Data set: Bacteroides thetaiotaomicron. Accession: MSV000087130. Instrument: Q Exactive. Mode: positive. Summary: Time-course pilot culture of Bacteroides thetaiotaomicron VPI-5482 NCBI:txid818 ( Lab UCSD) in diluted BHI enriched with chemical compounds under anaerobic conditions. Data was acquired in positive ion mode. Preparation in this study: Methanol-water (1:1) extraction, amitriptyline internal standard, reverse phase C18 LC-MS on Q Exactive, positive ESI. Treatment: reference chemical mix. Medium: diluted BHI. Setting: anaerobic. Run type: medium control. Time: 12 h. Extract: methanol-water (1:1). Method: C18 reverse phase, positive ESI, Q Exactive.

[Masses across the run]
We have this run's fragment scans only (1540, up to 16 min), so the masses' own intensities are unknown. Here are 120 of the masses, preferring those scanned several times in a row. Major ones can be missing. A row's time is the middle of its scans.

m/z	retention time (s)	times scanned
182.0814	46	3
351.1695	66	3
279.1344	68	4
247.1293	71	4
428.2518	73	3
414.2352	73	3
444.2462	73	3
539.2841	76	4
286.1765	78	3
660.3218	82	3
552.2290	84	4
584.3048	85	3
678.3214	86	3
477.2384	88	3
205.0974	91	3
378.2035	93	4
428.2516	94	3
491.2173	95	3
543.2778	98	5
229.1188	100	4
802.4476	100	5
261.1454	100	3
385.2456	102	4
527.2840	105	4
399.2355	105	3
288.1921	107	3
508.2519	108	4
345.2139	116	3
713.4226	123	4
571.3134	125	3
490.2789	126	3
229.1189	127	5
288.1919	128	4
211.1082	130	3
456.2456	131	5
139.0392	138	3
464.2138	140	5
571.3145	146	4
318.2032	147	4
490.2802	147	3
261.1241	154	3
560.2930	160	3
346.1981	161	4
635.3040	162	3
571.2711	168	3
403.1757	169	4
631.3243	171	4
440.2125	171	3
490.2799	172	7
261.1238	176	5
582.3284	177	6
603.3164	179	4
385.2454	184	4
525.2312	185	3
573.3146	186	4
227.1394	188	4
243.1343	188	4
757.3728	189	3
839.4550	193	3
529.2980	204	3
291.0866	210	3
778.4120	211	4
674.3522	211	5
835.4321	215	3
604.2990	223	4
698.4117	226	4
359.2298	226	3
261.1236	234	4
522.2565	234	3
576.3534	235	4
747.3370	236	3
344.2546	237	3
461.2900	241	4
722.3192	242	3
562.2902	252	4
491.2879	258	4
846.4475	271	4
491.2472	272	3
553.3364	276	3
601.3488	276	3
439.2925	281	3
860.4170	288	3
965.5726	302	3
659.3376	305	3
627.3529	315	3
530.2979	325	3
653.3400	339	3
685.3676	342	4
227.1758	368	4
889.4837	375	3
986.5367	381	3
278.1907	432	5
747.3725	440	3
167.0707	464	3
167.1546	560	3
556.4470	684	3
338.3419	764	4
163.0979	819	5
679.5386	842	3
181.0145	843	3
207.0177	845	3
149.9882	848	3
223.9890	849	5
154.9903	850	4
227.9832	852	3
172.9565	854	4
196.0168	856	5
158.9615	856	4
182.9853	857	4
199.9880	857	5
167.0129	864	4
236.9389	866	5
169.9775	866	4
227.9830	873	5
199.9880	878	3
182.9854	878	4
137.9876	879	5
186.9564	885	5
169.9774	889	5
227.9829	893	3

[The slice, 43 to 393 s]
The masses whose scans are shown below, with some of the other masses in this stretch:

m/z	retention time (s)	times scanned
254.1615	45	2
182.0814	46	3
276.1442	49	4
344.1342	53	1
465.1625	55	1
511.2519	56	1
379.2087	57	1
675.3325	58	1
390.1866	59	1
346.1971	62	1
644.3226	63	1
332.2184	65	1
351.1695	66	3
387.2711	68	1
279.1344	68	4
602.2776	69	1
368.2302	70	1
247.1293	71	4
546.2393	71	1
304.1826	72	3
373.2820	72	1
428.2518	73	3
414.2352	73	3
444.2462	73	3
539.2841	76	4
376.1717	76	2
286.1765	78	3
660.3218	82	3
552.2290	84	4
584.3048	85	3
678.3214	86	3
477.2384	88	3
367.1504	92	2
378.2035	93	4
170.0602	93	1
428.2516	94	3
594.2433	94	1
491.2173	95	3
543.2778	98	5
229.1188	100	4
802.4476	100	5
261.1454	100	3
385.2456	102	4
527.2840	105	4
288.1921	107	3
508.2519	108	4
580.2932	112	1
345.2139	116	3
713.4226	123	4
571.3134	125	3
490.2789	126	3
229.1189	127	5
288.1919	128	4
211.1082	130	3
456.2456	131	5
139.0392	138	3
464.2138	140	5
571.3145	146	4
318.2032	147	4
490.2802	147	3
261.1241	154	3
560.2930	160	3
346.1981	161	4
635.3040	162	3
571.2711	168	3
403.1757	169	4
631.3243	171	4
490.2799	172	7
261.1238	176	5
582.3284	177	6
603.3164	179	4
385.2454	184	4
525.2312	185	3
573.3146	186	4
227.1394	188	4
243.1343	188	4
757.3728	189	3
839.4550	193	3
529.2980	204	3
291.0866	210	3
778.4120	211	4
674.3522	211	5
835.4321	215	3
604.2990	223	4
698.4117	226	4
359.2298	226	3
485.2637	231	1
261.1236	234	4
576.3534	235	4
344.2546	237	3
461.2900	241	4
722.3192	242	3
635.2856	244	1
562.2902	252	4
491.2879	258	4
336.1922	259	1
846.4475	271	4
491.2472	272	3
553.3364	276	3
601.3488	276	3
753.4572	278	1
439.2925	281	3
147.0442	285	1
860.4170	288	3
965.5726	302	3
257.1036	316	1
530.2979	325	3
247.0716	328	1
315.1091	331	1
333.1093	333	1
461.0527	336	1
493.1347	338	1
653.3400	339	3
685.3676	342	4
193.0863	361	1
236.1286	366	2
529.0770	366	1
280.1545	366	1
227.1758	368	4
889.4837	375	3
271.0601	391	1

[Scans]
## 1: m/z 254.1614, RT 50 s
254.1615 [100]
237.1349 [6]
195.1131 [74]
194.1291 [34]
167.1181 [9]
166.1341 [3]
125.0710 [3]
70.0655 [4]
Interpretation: Tentatively Verpacamide A, NC(N)=NCCCC1NC(=O)C2CCCN2C1=O or a related isomer (C11H19N5O2, [M+H]+).
Peaks:
- 254.1615 precursor
- 237.1349 C11H17N4O2+ (NH3 lost)
- 195.1131 C10H15N2O2+ (CH5N3 lost)
- 194.1291 C10H16N3O+ (CH4N2O lost)
- 167.1181 C9H15N2O+ (C2H5N3O lost)
- 166.1341 C9H16N3+ (C2H4N2O2 lost)
- 125.0710 C6H9N2O+
- 70.0655 C4H8N+

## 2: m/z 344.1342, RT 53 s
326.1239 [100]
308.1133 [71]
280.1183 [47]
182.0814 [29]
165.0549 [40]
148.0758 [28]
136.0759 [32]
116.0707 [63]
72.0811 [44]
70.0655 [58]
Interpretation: [M+H]+ of C15H21NO8; probably N-Fructosyl tyrosine, O=C(O)C(Cc1ccc(O)cc1)NCC1(O)OC(CO)C(O)C1O or a near isomer.
Candidates for C15H21NO8 [M+H]+, with the chance of each:
- N-Fructosyl tyrosine, O=C(O)C(Cc1ccc(O)cc1)NCC1(O)OC(CO)C(O)C1O (0.26)
- N-(1-deoxy-fructopyranos-1-yl)-tyrosine betaine, O=C(O)C(Cc1ccc(O)cc1)NCC1(O)OCC(O)C(O)C1O (0.15)
- O=C(O)C(Cc1ccc(O)cc1)NCC(=O)C(O)C(O)C(O)CO (0.03)
- none of these (0.56)
Peaks:
- 326.1239 C15H20NO7+ (H2O lost)
- 308.1133 C15H18NO6+ (2 H2O lost)
- 280.1183 C14H18NO5+ (CH2O2 + H2O lost)
- 182.0814 C9H12NO3+
- 165.0549 C9H9O3+
- 148.0758 C9H10NO+
- 136.0759 C8H10NO+
- 116.0707 C5H10NO2+
- 72.0811 C4H10N+
- 70.0655 C4H8N+

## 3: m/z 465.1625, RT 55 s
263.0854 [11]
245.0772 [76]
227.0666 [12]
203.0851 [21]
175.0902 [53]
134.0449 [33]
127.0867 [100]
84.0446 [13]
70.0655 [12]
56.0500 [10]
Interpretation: Low-mass fragments fit 127.0867 C6H11N2O+, 84.0446 C4H6NO+, 70.0655 C4H8N+, 56.0500 C3H6N+. Formula: undetermined. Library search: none.

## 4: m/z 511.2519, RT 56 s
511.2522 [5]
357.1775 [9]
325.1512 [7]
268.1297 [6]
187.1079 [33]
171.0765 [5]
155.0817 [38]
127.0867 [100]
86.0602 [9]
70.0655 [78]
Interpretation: Tentatively CC(NC(=O)C1CCCN1C(=O)CNC(=O)C1CC(O)CN1C(=O)C1CCCN1C(=O)CN)C(=O)O or a related isomer (C22H34N6O8, [M+H]+).
Peaks:
- 511.2522 precursor
- 357.1775 C15H25N4O6+
- 325.1512 C14H21N4O5+
- 268.1297 C12H18N3O4+
- 187.1079 C8H15N2O3+
- 171.0765 C7H11N2O3+
- 155.0817 C7H11N2O2+
- 127.0867 C6H11N2O+
- 86.0602 C4H8NO+
- 70.0655 C4H8N+

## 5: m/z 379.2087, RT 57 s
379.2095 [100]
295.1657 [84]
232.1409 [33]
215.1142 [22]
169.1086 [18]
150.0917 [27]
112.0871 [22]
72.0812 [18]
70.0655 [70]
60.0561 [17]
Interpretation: [M+H]+ of C17H26N6O4; probably Arg-Gly-Phe, NC(N)=NCCCC(N)C(=O)NCC(=O)NC(Cc1ccccc1)C(=O)O or a near isomer.
Peaks:
- 379.2095 precursor
- 295.1657 C15H23N2O4+ (C2H4N4 lost)
- 232.1409 C8H18N5O3+
- 215.1142 C8H15N4O3+
- 169.1086 C7H13N4O+
- 150.0917 C9H12NO+
- 112.0871 C5H10N3+
- 72.0812 C4H10N+
- 70.0655 C4H8N+

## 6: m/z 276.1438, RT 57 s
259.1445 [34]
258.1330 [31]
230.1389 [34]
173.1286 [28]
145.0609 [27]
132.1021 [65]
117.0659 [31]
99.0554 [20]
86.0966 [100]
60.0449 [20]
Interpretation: Appears at about the same time as scan 1, and the two masses fit one molecule, C11H19N5O2, as [M+H]+ there and [M+Na]+ here. Going by this scan only: Tentative composition C12H22NO6+.
Peaks:
- 258.1330 C12H20NO5+ (H2O lost)
- 230.1389 C11H20NO4+ (CH2O2 lost)
- 132.1021 C6H14NO2+
- 86.0966 C5H12N+
- 60.0449 C2H6NO+

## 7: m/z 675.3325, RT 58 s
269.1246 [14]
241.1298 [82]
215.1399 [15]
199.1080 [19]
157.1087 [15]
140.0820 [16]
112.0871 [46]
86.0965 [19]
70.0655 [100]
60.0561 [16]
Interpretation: Tentatively CC(C)CC(NC(=O)C(CCC(=O)O)NC(=O)C(N)CCCN=C(N)N)C(=O)NC(CCC(=O)O)C(=O)NC(CCC(=O)O)C(=O)O or a related isomer (C27H46N8O12, [M+H]+).
Peaks:
- 269.1246 C11H17N4O4+
- 241.1298 C10H17N4O3+
- 215.1399 C10H19N2O3+
- 199.1080 C9H15N2O3+
- 157.1087 C6H13N4O+
- 140.0820 C6H10N3O+
- 112.0871 C5H10N3+
- 86.0965 C5H12N+
- 70.0655 C4H8N+

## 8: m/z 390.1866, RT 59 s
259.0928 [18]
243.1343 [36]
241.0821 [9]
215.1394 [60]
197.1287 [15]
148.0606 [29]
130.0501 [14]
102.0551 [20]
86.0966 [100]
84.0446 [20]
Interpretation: Tentatively Leu-Glu-Glu, CC(C)CC(N)C(=O)NC(CCC(=O)O)C(=O)NC(CCC(=O)O)C(=O)O or a related isomer (C16H27N3O8, [M+H]+).
Candidates for C16H27N3O8 [M+H]+, with the chance of each:
- Leu-Glu-Glu, CC(C)CC(N)C(=O)NC(CCC(=O)O)C(=O)NC(CCC(=O)O)C(=O)O (0.40)
- Ile-Glu-Glu, CCC(C)C(N)C(=O)NC(CCC(=O)O)C(=O)NC(CCC(=O)O)C(=O)O (0.06)
- none of these (0.54)
Peaks:
- 259.0928 C10H15N2O6+
- 243.1343 C11H19N2O4+
- 241.0821 C10H13N2O5+
- 215.1394 C10H19N2O3+
- 197.1287 C10H17N2O2+
- 148.0606 C5H10NO4+
- 130.0501 C5H8NO3+
- 102.0551 C4H8NO2+
- 86.0966 C5H12N+
- 84.0446 C4H6NO+

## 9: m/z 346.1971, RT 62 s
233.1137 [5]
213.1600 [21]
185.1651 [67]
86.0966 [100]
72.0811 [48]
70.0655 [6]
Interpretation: Likely formula C15H27N3O6 ([M+H]+, ion C15H28N3O6+). Class: Polypeptides.
Candidates for C15H27N3O6 [M+H]+, with the chance of each:
- Val-Leu-Asp, CC(C)CC(NC(=O)C(N)C(C)C)C(=O)NC(CC(=O)O)C(=O)O (0.11)
- Val-Ile-Asp, CCC(C)C(NC(=O)C(N)C(C)C)C(=O)NC(CC(=O)O)C(=O)O (0.05)
- Leu-Val-Asp, CC(C)CC(N)C(=O)NC(C(=O)NC(CC(=O)O)C(=O)O)C(C)C (0.03)
- none of these (0.81)
Peaks:
- 233.1137 C9H17N2O5+
- 213.1600 C11H21N2O2+
- 185.1651 C10H21N2O+
- 86.0966 C5H12N+
- 72.0811 C4H10N+
- 70.0655 C4H8N+

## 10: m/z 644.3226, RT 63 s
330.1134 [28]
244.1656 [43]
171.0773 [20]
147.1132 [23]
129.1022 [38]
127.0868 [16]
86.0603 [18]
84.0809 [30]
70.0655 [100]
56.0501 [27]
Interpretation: Low-mass fragments fit 147.1132 C6H15N2O2+, 129.1022 C6H13N2O+, 127.0868 C6H11N2O+, 86.0603 C4H8NO+, 84.0809 C5H10N+, 70.0655 C4H8N+, 56.0501 C3H6N+. Possible markers: 84.0809 (lysine or pipecolate immonium), 70.0655 (proline immonium). Formula: undetermined. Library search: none.

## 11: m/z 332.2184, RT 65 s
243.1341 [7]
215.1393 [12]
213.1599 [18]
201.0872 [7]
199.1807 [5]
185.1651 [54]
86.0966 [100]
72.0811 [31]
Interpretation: Tentatively Leu-Val-Thr, CC(C)CC(N)C(=O)NC(C(=O)NC(C(=O)O)C(C)O)C(C)C or a related isomer (C15H29N3O5, [M+H]+).
Candidates for C15H29N3O5 [M+H]+, with the chance of each:
- Leu-Val-Thr, CC(C)CC(N)C(=O)NC(C(=O)NC(C(=O)O)C(C)O)C(C)C (0.09)
- Val-Leu-Thr, CC(C)CC(NC(=O)C(N)C(C)C)C(=O)NC(C(=O)O)C(C)O (0.05)
- Ile-Val-Thr, CCC(C)C(N)C(=O)NC(C(=O)NC(C(=O)O)C(C)O)C(C)C (0.04)
- none of these (0.82)
Peaks:
- 243.1341 C11H19N2O4+ (C4H11NO lost)
- 215.1393 C10H19N2O3+
- 213.1599 C11H21N2O2+
- 201.0872 C8H13N2O4+
- 199.1807 C11H23N2O+
- 185.1651 C10H21N2O+
- 86.0966 C5H12N+
- 72.0811 C4H10N+

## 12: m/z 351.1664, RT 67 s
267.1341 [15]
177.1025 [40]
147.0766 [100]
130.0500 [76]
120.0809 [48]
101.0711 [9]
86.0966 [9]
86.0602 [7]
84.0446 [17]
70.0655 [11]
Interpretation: [M+H]+ of C16H22N4O5; probably Gly-Phe-Gln, NCC(=O)NC(Cc1ccccc1)C(=O)NC(CCC(N)=O)C(=O)O or a near isomer.
Peaks:
- 267.1341 C13H19N2O4+ (C3H4N2O lost)
- 177.1025 C10H13N2O+
- 147.0766 C5H11N2O3+
- 130.0500 C5H8NO3+
- 120.0809 C8H10N+
- 101.0711 C4H9N2O+
- 86.0966 C5H12N+
- 86.0602 C4H8NO+
- 84.0446 C4H6NO+
- 70.0655 C4H8N+

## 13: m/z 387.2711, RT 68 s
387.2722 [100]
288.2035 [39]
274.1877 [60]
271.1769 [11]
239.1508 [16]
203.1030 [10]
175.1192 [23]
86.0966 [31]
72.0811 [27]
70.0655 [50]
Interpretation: Likely formula C17H34N6O4 ([M+H]+, ion C17H35N6O4+). Class: Polypeptides.
Candidates for C17H34N6O4 [M+H]+, with the chance of each:
- Val-Arg-Ile, CCC(C)C(NC(=O)C(CCCN=C(N)N)NC(=O)C(N)C(C)C)C(=O)O (0.10)
- Val-Arg-Leu, CC(C)CC(NC(=O)C(CCCN=C(N)N)NC(=O)C(N)C(C)C)C(=O)O (0.09)
- none of these (0.81)
Peaks:
- 387.2722 precursor
- 288.2035 C12H26N5O3+ (C5H9NO lost)
- 274.1877 C11H24N5O3+
- 271.1769 C12H23N4O3+
- 239.1508 C11H19N4O2+
- 203.1030 C8H15N2O4+
- 175.1192 C6H15N4O2+
- 86.0966 C5H12N+
- 72.0811 C4H10N+
- 70.0655 C4H8N+

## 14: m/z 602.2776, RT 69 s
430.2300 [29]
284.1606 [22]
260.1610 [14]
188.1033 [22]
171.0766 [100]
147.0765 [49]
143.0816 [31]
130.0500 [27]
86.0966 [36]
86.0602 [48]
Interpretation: Low-mass fragments fit 171.0766 C7H11N2O3+, 147.0765 C5H11N2O3+, 143.0816 C6H11N2O2+, 130.0500 C5H8NO3+, 86.0966 C5H12N+, 86.0602 C4H8NO+. Possible markers: 86.0966 (leucine or isoleucine immonium). Ranked ion formulas (unconfirmed): C23H44N3O15+, score 0.08. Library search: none.

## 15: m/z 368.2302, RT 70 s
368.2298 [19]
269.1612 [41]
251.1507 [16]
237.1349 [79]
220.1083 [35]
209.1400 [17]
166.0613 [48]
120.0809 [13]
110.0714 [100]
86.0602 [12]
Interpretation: Tentatively CC(C)CC(NC(=O)C(Cc1cnc[nH]1)NC(=O)C(N)C(C)C)C(=O)O or a related isomer (C17H29N5O4, [M+H]+). Class: Polypeptides.
Candidates for C17H29N5O4 [M+H]+, with the chance of each:
- CCC(C)C(NC(=O)C(Cc1cnc[nH]1)NC(=O)C(N)C(C)C)C(=O)O (0.12)
- CC(C)CC(NC(=O)C(Cc1cnc[nH]1)NC(=O)C(N)C(C)C)C(=O)O (0.12)
- none of these (0.76)
Peaks:
- 368.2298 precursor
- 269.1612 C12H21N4O3+ (C5H9NO lost)
- 251.1507 C12H19N4O2+
- 237.1349 C11H17N4O2+
- 220.1083 C11H14N3O2+
- 209.1400 C10H17N4O+
- 166.0613 C7H8N3O2+
- 120.0809 C8H10N+
- 110.0714 C5H8N3+
- 86.0602 C4H8NO+

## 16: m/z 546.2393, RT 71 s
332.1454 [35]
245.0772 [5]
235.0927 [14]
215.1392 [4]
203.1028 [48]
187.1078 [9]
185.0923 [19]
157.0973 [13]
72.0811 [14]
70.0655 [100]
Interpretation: Tentative composition C22H36N5O11+. This spectrum alone may not be enough to confirm it.
Candidates for C22H35N5O11 [M+H]+, with the chance of each:
- CC(C)C(NC(=O)C(N)CC(=O)O)C(=O)N1CCCC1C(=O)NC(CO)C(=O)NC(CCC(=O)O)C(=O)O (in silico) (0.12)
- none of these (0.88)
Peaks:
- 332.1454 C13H22N3O7+
- 245.0772 C9H13N2O6+
- 235.0927 C8H15N2O6+
- 215.1392 C10H19N2O3+
- 203.1028 C8H15N2O4+
- 187.1078 C8H15N2O3+
- 185.0923 C8H13N2O3+
- 157.0973 C7H13N2O2+
- 72.0811 C4H10N+
- 70.0655 C4H8N+

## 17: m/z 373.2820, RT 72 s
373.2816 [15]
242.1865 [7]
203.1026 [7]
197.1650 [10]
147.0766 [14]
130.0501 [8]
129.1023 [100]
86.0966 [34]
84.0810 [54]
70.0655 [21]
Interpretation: Tentatively Lys-Ile-Leu, CCC(C)C(NC(=O)C(N)CCCCN)C(=O)NC(CC(C)C)C(=O)O or a related isomer (C18H36N4O4, [M+H]+). Class: Polypeptides.
Peaks:
- 373.2816 precursor
- 242.1865 C12H24N3O2+
- 203.1026 C8H15N2O4+
- 197.1650 C11H21N2O+
- 147.0766 C5H11N2O3+
- 130.0501 C5H8NO3+
- 129.1023 C6H13N2O+
- 86.0966 C5H12N+
- 84.0810 C5H10N+
- 70.0655 C4H8N+

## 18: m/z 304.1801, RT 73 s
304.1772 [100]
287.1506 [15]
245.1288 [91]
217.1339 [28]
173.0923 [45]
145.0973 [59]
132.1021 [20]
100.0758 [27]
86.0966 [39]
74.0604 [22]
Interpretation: Tentative composition C15H22N5O2+.
Candidates for C15H21N5O2 [M+H]+, with the chance of each:
- N=C(N)NCCCC1NC(=O)C(Cc2ccccc2)NC1=O (0.18)
- none of these (0.82)
Peaks:
- 304.1772 precursor
- 287.1506 C15H19N4O2+ (NH3 lost)
- 245.1288 C14H17N2O2+ (CH5N3 lost)
- 217.1339 C13H17N2O+ (C2H5N3O lost)
- 145.0973 C6H13N2O2+
- 132.1021 C6H14NO2+
- 100.0758 C5H10NO+
- 86.0966 C5H12N+
- 74.0604 C3H8NO+

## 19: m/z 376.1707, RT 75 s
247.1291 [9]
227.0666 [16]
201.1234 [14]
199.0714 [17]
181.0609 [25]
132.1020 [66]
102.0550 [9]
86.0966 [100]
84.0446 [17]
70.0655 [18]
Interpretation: Tentatively Glu-Asp-Ile, CCC(C)C(NC(=O)C(CC(=O)O)NC(=O)C(N)CCC(=O)O)C(=O)O or a related isomer (C15H25N3O8, [M+H]+).
Candidates for C15H25N3O8 [M+H]+, with the chance of each:
- Glu-Asp-Ile, CCC(C)C(NC(=O)C(CC(=O)O)NC(=O)C(N)CCC(=O)O)C(=O)O (0.27)
- Glu-Asp-Leu, CC(C)CC(NC(=O)C(CC(=O)O)NC(=O)C(N)CCC(=O)O)C(=O)O (0.08)
- none of these (0.65)
Peaks:
- 247.1291 C10H19N2O5+
- 227.0666 C9H11N2O5+
- 201.1234 C9H17N2O3+
- 199.0714 C8H11N2O4+
- 181.0609 C8H9N2O3+
- 132.1020 C6H14NO2+
- 102.0550 C4H8NO2+
- 86.0966 C5H12N+
- 84.0446 C4H6NO+
- 70.0655 C4H8N+

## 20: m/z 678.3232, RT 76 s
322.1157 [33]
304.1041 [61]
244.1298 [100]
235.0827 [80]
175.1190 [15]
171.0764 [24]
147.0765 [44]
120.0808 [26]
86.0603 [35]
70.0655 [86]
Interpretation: Tentative composition C29H44N9O10+.
Peaks:
- 244.1298 C10H18N3O4+
- 235.0827 C10H11N4O3+
- 175.1190 C6H15N4O2+
- 171.0764 C7H11N2O3+
- 147.0765 C5H11N2O3+
- 120.0808 C8H10N+
- 86.0603 C4H8NO+
- 70.0655 C4H8N+

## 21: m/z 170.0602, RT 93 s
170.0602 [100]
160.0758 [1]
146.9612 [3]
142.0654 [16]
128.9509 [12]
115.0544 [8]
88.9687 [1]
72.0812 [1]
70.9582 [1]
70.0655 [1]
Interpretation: Composition C11H8NO+; not identified further. May be an in-source fragment.
Peaks:
- 170.0602 precursor
- 142.0654 C10H8N+ (CO lost)
- 115.0544 C9H7+ (C2HNO lost)

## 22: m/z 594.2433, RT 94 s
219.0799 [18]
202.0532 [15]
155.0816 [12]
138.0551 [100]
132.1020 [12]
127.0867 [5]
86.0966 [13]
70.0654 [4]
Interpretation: Likely formula C23H39N5O11S ([M+H]+, ion C23H40N5O11S+).
Peaks:
- 202.0532 C8H12NO3S+
- 155.0816 C7H11N2O2+
- 138.0551 C7H8NO2+
- 132.1020 C6H14NO2+
- 127.0867 C6H11N2O+
- 86.0966 C5H12N+
- 70.0654 C4H8N+

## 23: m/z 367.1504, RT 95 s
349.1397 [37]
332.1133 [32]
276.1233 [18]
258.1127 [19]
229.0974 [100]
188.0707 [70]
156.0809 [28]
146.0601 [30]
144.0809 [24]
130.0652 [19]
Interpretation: Likely formula C17H22N2O7 ([M+H]+, ion C17H23N2O7+).
Candidates for C17H22N2O7 [M+H]+, with the chance of each:
- 1-beta-D-Glucopyranosyl-L-tryptophan, NC(Cc1cn(C2OC(CO)C(O)C(O)C2O)c2ccccc12)C(=O)O (0.09)
- Tryptophan 2-C-mannoside, NC(Cc1c(C2OC(CO)C(O)C(O)C2O)[nH]c2ccccc12)C(=O)O (0.06)
- none of these (0.85)
Peaks:
- 349.1397 C17H21N2O6+ (H2O lost)
- 332.1133 C17H18NO6+ (H2O + NH3 lost)
- 276.1233 C15H18NO4+ (C2H5NO3 lost)
- 258.1127 C15H16NO3+
- 229.0974 C13H13N2O2+
- 188.0707 C11H10NO2+
- 156.0809 C11H10N+
- 146.0601 C9H8NO+
- 144.0809 C10H10N+
- 130.0652 C9H8N+

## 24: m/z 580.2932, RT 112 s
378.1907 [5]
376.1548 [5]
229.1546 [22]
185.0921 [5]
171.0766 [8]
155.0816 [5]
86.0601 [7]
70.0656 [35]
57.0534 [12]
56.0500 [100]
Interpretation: Tentative composition C34H38N5O4+.
Peaks:
- 229.1546 C11H21N2O3+
- 185.0921 C8H13N2O3+
- 171.0766 C7H11N2O3+
- 155.0816 C7H11N2O2+
- 86.0601 C4H8NO+
- 70.0656 C4H8N+
- 56.0500 C3H6N+

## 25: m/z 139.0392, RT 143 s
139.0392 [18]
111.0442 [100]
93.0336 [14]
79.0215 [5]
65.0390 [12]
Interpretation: Composition C7H7O3+; not identified further.
Peaks:
- 139.0392 precursor
- 111.0442 C6H7O2+ (CO lost)
- 93.0336 C6H5O+ (CH2O2 lost)
- 65.0390 C5H5+ (C2H2O3 lost)

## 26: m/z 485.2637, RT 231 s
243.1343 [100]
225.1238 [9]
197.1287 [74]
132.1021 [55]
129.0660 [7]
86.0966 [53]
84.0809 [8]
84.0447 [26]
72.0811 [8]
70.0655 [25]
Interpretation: Tentative composition C22H37N4O8+.
Peaks:
- 243.1343 C11H19N2O4+
- 225.1238 C11H17N2O3+
- 197.1287 C10H17N2O2+
- 132.1021 C6H14NO2+
- 129.0660 C5H9N2O2+
- 86.0966 C5H12N+
- 84.0809 C5H10N+
- 84.0447 C4H6NO+
- 72.0811 C4H10N+
- 70.0655 C4H8N+

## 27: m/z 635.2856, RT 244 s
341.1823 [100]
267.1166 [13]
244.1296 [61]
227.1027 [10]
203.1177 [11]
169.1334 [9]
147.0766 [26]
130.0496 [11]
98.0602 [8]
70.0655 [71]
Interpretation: Tentative composition C29H43N6O8S+.
Peaks:
- 341.1823 C15H25N4O5+
- 244.1296 C10H18N3O4+
- 227.1027 C10H15N2O4+
- 203.1177 C12H15N2O+
- 169.1334 C9H17N2O+
- 147.0766 C5H11N2O3+
- 130.0496 C5H8NO3+
- 98.0602 C5H8NO+
- 70.0655 C4H8N+

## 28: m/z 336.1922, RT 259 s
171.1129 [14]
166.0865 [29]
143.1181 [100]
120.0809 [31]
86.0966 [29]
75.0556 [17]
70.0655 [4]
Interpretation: Likely formula C17H25N3O4 ([M+H]+, ion C17H26N3O4+).
Candidates for C17H25N3O4 [M+H]+, with the chance of each:
- Gly-Leu-Phe, CC(C)CC(NC(=O)CN)C(=O)NC(Cc1ccccc1)C(=O)O (0.20)
- Leu-Gly-Phe, CC(C)CC(N)C(=O)NCC(=O)NC(Cc1ccccc1)C(=O)O (0.05)
- Val-Ala-Phe, CC(NC(=O)C(N)C(C)C)C(=O)NC(Cc1ccccc1)C(=O)O (0.04)
- none of these (0.71)
Peaks:
- 171.1129 C8H15N2O2+
- 166.0865 C9H12NO2+
- 143.1181 C7H15N2O+
- 120.0809 C8H10N+
- 86.0966 C5H12N+
- 75.0556 C2H7N2O+
- 70.0655 C4H8N+

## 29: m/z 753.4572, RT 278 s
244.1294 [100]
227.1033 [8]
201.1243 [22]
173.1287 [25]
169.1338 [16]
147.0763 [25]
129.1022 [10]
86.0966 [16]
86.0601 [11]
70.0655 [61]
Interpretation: Low-mass fragments fit 173.1287 C8H17N2O2+, 169.1338 C9H17N2O+, 147.0763 C5H11N2O3+, 129.1022 C6H13N2O+, 86.0966 C5H12N+, 86.0601 C4H8NO+, 70.0655 C4H8N+. Possible markers: 86.0966 (leucine or isoleucine immonium), 70.0655 (proline immonium). Formula: undetermined. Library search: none.

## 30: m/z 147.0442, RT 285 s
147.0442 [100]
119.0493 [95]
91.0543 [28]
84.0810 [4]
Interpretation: Composition C9H7O2+; not identified further.
Peaks:
- 147.0442 precursor
- 119.0493 C8H7O+ (CO lost)
- 91.0543 C7H7+ (C2O2 lost)

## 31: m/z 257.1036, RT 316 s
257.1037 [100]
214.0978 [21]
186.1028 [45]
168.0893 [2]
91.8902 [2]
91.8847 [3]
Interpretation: Composition C13H13N4O2+; not identified further. Class: Pteridines and derivatives.
Peaks:
- 257.1037 precursor
- 214.0978 C12H12N3O+ (HNCO lost)
- 186.1028 C11H12N3+ (C2HNO2 lost)

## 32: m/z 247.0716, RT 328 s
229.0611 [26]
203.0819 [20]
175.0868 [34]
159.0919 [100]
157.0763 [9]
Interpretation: Likely formula C12H10N2O4 ([M+H]+, ion C12H11N2O4+).
Candidates for C12H10N2O4 [M+H]+, with the chance of each:
- 6,7-dimethylquinoxaline-2,3-dicarboxylic acid, Cc1cc2nc(C(=O)O)c(C(=O)O)nc2cc1C (0.49)
- 2-(4-methyl-1H-benzimidazol-2-yl)but-2-enedioic acid, Cc1cccc2[nH]c(C(=CC(=O)O)C(=O)O)nc12 (0.05)
- none of these (0.46)
Peaks:
- 229.0611 C12H9N2O3+ (H2O lost)
- 203.0819 C11H11N2O2+ (CO2 lost)
- 175.0868 C10H11N2O+ (C2O3 lost)
- 159.0919 C10H11N2+ (C2O4 lost)
- 157.0763 C10H9N2+ (C2H2O4 lost)

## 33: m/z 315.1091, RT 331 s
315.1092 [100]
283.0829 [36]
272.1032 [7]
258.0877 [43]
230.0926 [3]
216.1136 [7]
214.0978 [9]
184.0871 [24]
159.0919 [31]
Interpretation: Likely formula C15H14N4O4 ([M+H]+, ion C15H15N4O4+). Class: Pteridines and derivatives.
Peaks:
- 315.1092 precursor
- 283.0829 C14H11N4O3+ (CH4O lost)
- 272.1032 C14H14N3O3+ (HNCO lost)
- 258.0877 C13H12N3O3+ (C2H3NO lost)
- 230.0926 C12H12N3O2+ (C3H3NO2 lost)
- 216.1136 C12H14N3O+ (C3HNO3 lost)
- 214.0978 C12H12N3O+
- 184.0871 C11H10N3+
- 159.0919 C10H11N2+

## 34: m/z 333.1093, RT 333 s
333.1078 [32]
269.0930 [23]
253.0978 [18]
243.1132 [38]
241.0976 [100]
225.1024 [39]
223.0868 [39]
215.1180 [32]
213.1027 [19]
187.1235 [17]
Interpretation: Likely formula C16H16N2O6 ([M+H]+, ion C16H17N2O6+).
Peaks:
- 333.1078 precursor
- 269.0930 C15H13N2O3+ (CH2O2 + H2O lost)
- 253.0978 C15H13N2O2+ (CH4O4 lost)
- 243.1132 C14H15N2O2+ (C2H2O4 lost)
- 241.0976 C14H13N2O2+ (C2H4O4 lost)
- 225.1024 C14H13N2O+
- 223.0868 C14H11N2O+
- 215.1180 C13H15N2O+
- 213.1027 C13H13N2O+
- 187.1235 C12H15N2+

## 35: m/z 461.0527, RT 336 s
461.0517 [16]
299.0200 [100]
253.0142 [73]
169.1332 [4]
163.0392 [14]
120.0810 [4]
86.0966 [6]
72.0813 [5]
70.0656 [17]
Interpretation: Low-mass fragments fit 86.0966 C5H12N+, 70.0656 C4H8N+. Possible markers: 70.0656 (proline immonium). Formula: undetermined. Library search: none.

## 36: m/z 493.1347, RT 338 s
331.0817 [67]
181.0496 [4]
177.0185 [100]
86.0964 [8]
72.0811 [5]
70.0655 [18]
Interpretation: Precursor loses C6H10O5 to 331.0817. Low-mass fragments fit 86.0964 C5H12N+, 70.0655 C4H8N+. Possible markers: 70.0655 (proline immonium). Formula: undetermined. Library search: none.

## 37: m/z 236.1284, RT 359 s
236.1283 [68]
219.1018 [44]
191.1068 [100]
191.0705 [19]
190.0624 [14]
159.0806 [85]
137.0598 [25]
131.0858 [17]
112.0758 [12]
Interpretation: Composition C13H18NO3+; not identified further.
Peaks:
- 236.1283 precursor
- 219.1018 C13H15O3+ (NH3 lost)
- 191.1068 C12H15O2+ (CH3NO lost)
- 191.0705 C11H11O3+ (C2H7N lost)
- 190.0624 C11H10O3+•
- 159.0806 C11H11O+ (C2H7NO2 lost)
- 137.0598 C8H9O2+ (C5H9NO lost)
- 131.0858 C10H11+
- 112.0758 C6H10NO+

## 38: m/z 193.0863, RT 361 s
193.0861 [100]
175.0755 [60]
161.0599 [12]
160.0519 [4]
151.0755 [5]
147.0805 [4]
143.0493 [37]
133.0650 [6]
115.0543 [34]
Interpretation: Composition C11H13O3+; not identified further.
Peaks:
- 193.0861 precursor
- 175.0755 C11H11O2+ (H2O lost)
- 161.0599 C10H9O2+ (CH4O lost)
- 151.0755 C9H11O2+ (C2H2O lost)
- 147.0805 C10H11O+ (CH2O2 lost)
- 143.0493 C10H7O+
- 133.0650 C9H9O+ (C2H4O2 lost)
- 115.0543 C9H7+ (C2H6O3 lost)

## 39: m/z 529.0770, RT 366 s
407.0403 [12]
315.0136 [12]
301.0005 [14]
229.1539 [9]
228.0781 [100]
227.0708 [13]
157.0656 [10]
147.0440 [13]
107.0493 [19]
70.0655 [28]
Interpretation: Low-mass fragments fit 107.0493 C7H7O+, 70.0655 C4H8N+. Possible markers: 70.0655 (proline immonium). Formula: undetermined. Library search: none.

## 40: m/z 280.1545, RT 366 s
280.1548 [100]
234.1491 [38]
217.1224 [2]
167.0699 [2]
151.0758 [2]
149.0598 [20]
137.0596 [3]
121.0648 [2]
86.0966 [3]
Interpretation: Composition C15H22NO4+; not identified further.
Peaks:
- 280.1548 precursor
- 234.1491 C14H20NO2+ (CH2O2 lost)
- 217.1224 C14H17O2+ (CH5NO2 lost)
- 167.0699 C9H11O3+
- 151.0758 C9H11O2+
- 149.0598 C9H9O2+
- 137.0596 C8H9O2+
- 121.0648 C8H9O+
- 86.0966 C5H12N+

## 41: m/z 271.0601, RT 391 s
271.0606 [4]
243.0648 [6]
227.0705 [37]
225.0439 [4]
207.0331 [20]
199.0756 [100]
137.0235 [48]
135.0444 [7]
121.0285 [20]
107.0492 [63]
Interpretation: Tentative composition C15H11O5+.
Peaks:
- 271.0606 precursor
- 243.0648 C14H11O4+ (CO lost)
- 227.0705 C14H11O3+ (CO2 lost)
- 199.0756 C13H11O2+ (C2O3 lost)
- 137.0235 C7H5O3+
- 135.0444 C8H7O2+
- 121.0285 C7H5O2+
- 107.0492 C7H7O+

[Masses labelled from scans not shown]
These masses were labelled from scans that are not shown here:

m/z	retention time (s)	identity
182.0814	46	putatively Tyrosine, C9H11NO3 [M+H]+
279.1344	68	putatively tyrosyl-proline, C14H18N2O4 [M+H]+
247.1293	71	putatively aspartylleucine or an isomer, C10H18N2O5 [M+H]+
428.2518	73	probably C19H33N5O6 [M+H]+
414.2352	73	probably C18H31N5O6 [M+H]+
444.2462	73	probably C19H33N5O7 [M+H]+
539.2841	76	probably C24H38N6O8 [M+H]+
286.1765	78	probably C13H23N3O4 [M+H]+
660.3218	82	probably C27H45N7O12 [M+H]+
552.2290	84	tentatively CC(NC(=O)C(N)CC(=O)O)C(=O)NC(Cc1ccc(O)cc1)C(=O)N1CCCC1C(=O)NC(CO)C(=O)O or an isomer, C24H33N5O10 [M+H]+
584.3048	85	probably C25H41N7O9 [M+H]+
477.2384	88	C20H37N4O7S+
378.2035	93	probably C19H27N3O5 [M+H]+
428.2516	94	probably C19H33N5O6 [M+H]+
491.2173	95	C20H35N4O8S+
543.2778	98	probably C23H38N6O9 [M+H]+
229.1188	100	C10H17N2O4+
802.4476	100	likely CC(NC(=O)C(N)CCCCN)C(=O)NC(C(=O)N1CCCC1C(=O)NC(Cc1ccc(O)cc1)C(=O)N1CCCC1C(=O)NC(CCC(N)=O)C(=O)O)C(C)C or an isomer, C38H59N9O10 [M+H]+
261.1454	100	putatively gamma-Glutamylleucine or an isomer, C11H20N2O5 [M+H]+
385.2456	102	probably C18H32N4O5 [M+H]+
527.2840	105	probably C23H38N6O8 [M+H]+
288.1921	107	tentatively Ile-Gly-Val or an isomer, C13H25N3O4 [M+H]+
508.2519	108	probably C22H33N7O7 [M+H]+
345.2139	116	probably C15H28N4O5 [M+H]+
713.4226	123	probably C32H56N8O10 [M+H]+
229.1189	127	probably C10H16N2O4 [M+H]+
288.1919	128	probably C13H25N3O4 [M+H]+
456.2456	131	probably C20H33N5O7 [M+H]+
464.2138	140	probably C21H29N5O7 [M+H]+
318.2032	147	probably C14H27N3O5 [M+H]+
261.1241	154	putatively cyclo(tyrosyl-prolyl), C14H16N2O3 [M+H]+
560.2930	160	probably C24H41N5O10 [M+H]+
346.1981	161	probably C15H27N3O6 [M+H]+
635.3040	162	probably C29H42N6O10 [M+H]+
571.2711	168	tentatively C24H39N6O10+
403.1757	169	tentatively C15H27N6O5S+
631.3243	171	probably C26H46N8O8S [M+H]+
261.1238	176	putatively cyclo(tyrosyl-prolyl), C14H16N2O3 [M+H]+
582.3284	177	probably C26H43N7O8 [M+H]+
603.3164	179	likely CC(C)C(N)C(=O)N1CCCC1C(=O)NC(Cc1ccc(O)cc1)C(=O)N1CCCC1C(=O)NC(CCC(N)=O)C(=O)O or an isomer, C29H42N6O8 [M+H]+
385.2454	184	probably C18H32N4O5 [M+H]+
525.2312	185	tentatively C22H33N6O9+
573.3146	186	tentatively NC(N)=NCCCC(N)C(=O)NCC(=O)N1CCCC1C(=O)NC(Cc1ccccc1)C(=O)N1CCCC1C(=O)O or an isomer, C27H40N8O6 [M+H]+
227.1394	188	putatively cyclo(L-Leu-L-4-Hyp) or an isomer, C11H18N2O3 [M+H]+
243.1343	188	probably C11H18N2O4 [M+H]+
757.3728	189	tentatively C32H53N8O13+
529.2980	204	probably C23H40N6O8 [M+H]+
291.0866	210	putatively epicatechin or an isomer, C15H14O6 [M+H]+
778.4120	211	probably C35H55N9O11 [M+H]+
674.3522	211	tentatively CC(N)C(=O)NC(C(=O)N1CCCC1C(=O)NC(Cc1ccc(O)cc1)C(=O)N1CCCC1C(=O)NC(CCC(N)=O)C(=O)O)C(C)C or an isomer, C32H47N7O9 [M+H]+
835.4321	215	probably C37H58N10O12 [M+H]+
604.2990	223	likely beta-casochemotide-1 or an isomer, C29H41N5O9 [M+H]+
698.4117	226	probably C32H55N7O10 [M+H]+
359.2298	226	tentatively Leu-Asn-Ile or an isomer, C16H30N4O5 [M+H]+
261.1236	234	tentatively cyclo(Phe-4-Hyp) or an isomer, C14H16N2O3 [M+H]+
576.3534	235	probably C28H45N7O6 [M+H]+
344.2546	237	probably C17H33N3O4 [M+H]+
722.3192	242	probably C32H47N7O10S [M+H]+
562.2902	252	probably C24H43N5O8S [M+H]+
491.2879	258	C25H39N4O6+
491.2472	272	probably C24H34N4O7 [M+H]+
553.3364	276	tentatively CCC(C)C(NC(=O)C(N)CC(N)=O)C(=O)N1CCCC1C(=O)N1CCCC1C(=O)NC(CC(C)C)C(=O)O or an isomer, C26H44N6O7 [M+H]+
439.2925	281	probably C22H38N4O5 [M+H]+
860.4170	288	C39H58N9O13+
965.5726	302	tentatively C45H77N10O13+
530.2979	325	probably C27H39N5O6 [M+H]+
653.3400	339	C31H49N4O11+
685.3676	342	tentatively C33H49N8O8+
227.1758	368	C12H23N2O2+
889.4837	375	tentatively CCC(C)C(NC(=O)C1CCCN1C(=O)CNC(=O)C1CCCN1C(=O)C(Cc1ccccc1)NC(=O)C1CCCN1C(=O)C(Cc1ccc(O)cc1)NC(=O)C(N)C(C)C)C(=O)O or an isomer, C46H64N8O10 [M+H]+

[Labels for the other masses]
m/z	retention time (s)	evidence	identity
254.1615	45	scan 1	tentatively Verpacamide A or an isomer, C11H19N5O2 [M+H]+
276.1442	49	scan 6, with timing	tentatively C12H22NO6+, though it may just be [M+Na]+ of the molecule that gives 254.1615 (tentatively Verpacamide A or an isomer)
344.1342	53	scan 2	likely N-Fructosyl tyrosine or an isomer, C15H21NO8 [M+H]+
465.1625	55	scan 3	no label
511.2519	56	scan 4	tentatively CC(NC(=O)C1CCCN1C(=O)CNC(=O)C1CC(O)CN1C(=O)C1CCCN1C(=O)CN)C(=O)O or an isomer, C22H34N6O8 [M+H]+
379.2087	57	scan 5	likely Arg-Gly-Phe or an isomer, C17H26N6O4 [M+H]+
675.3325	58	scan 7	tentatively CC(C)CC(NC(=O)C(CCC(=O)O)NC(=O)C(N)CCCN=C(N)N)C(=O)NC(CCC(=O)O)C(=O)NC(CCC(=O)O)C(=O)O or an isomer, C27H46N8O12 [M+H]+
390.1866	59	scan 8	tentatively Leu-Glu-Glu or an isomer, C16H27N3O8 [M+H]+
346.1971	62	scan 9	probably C15H27N3O6 [M+H]+
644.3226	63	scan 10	no label
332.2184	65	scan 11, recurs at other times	tentatively Leu-Val-Thr or an isomer, C15H29N3O5 [M+H]+ (perhaps background, or a peak's tail)
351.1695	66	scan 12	likely Gly-Phe-Gln or an isomer, C16H22N4O5 [M+H]+
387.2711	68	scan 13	probably C17H34N6O4 [M+H]+
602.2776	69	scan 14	no label
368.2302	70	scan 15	tentatively CC(C)CC(NC(=O)C(Cc1cnc[nH]1)NC(=O)C(N)C(C)C)C(=O)O or an isomer, C17H29N5O4 [M+H]+
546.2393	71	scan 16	tentatively C22H36N5O11+
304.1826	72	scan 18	tentatively C15H22N5O2+
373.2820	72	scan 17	tentatively Lys-Ile-Leu or an isomer, C18H36N4O4 [M+H]+
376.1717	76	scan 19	tentatively Glu-Asp-Ile or an isomer, C15H25N3O8 [M+H]+
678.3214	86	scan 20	tentatively C29H44N9O10+
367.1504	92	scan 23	probably C17H22N2O7 [M+H]+
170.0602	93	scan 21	C11H8NO+
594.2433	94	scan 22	probably C23H39N5O11S [M+H]+
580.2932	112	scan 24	tentatively C34H38N5O4+
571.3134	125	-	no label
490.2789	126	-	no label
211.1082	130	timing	probably [M+H-H2O]+ of the molecule that gives 229.1189 (C10H16N2O4)
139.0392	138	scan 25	C7H7O3+
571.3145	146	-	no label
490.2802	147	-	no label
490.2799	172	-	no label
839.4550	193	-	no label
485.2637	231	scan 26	tentatively C22H37N4O8+
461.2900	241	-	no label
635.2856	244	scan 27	tentatively C29H43N6O8S+
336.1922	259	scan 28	probably C17H25N3O4 [M+H]+
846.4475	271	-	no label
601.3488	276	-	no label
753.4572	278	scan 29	no label
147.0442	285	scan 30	C9H7O2+
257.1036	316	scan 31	C13H13N4O2+
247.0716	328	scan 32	probably C12H10N2O4 [M+H]+
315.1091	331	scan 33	probably C15H14N4O4 [M+H]+
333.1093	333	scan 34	probably C16H16N2O6 [M+H]+
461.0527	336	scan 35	no label
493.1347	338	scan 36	no label
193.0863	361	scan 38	C11H13O3+
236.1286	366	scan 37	C13H18NO3+
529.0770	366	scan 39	no label
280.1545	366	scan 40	C15H22NO4+
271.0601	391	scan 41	tentatively C15H11O5+

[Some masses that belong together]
- At 127 s, 2 masses probably come from one molecule, C10H16N2O4: 229.1189 [M+H]+ and 211.1082 [M+H-H2O]+.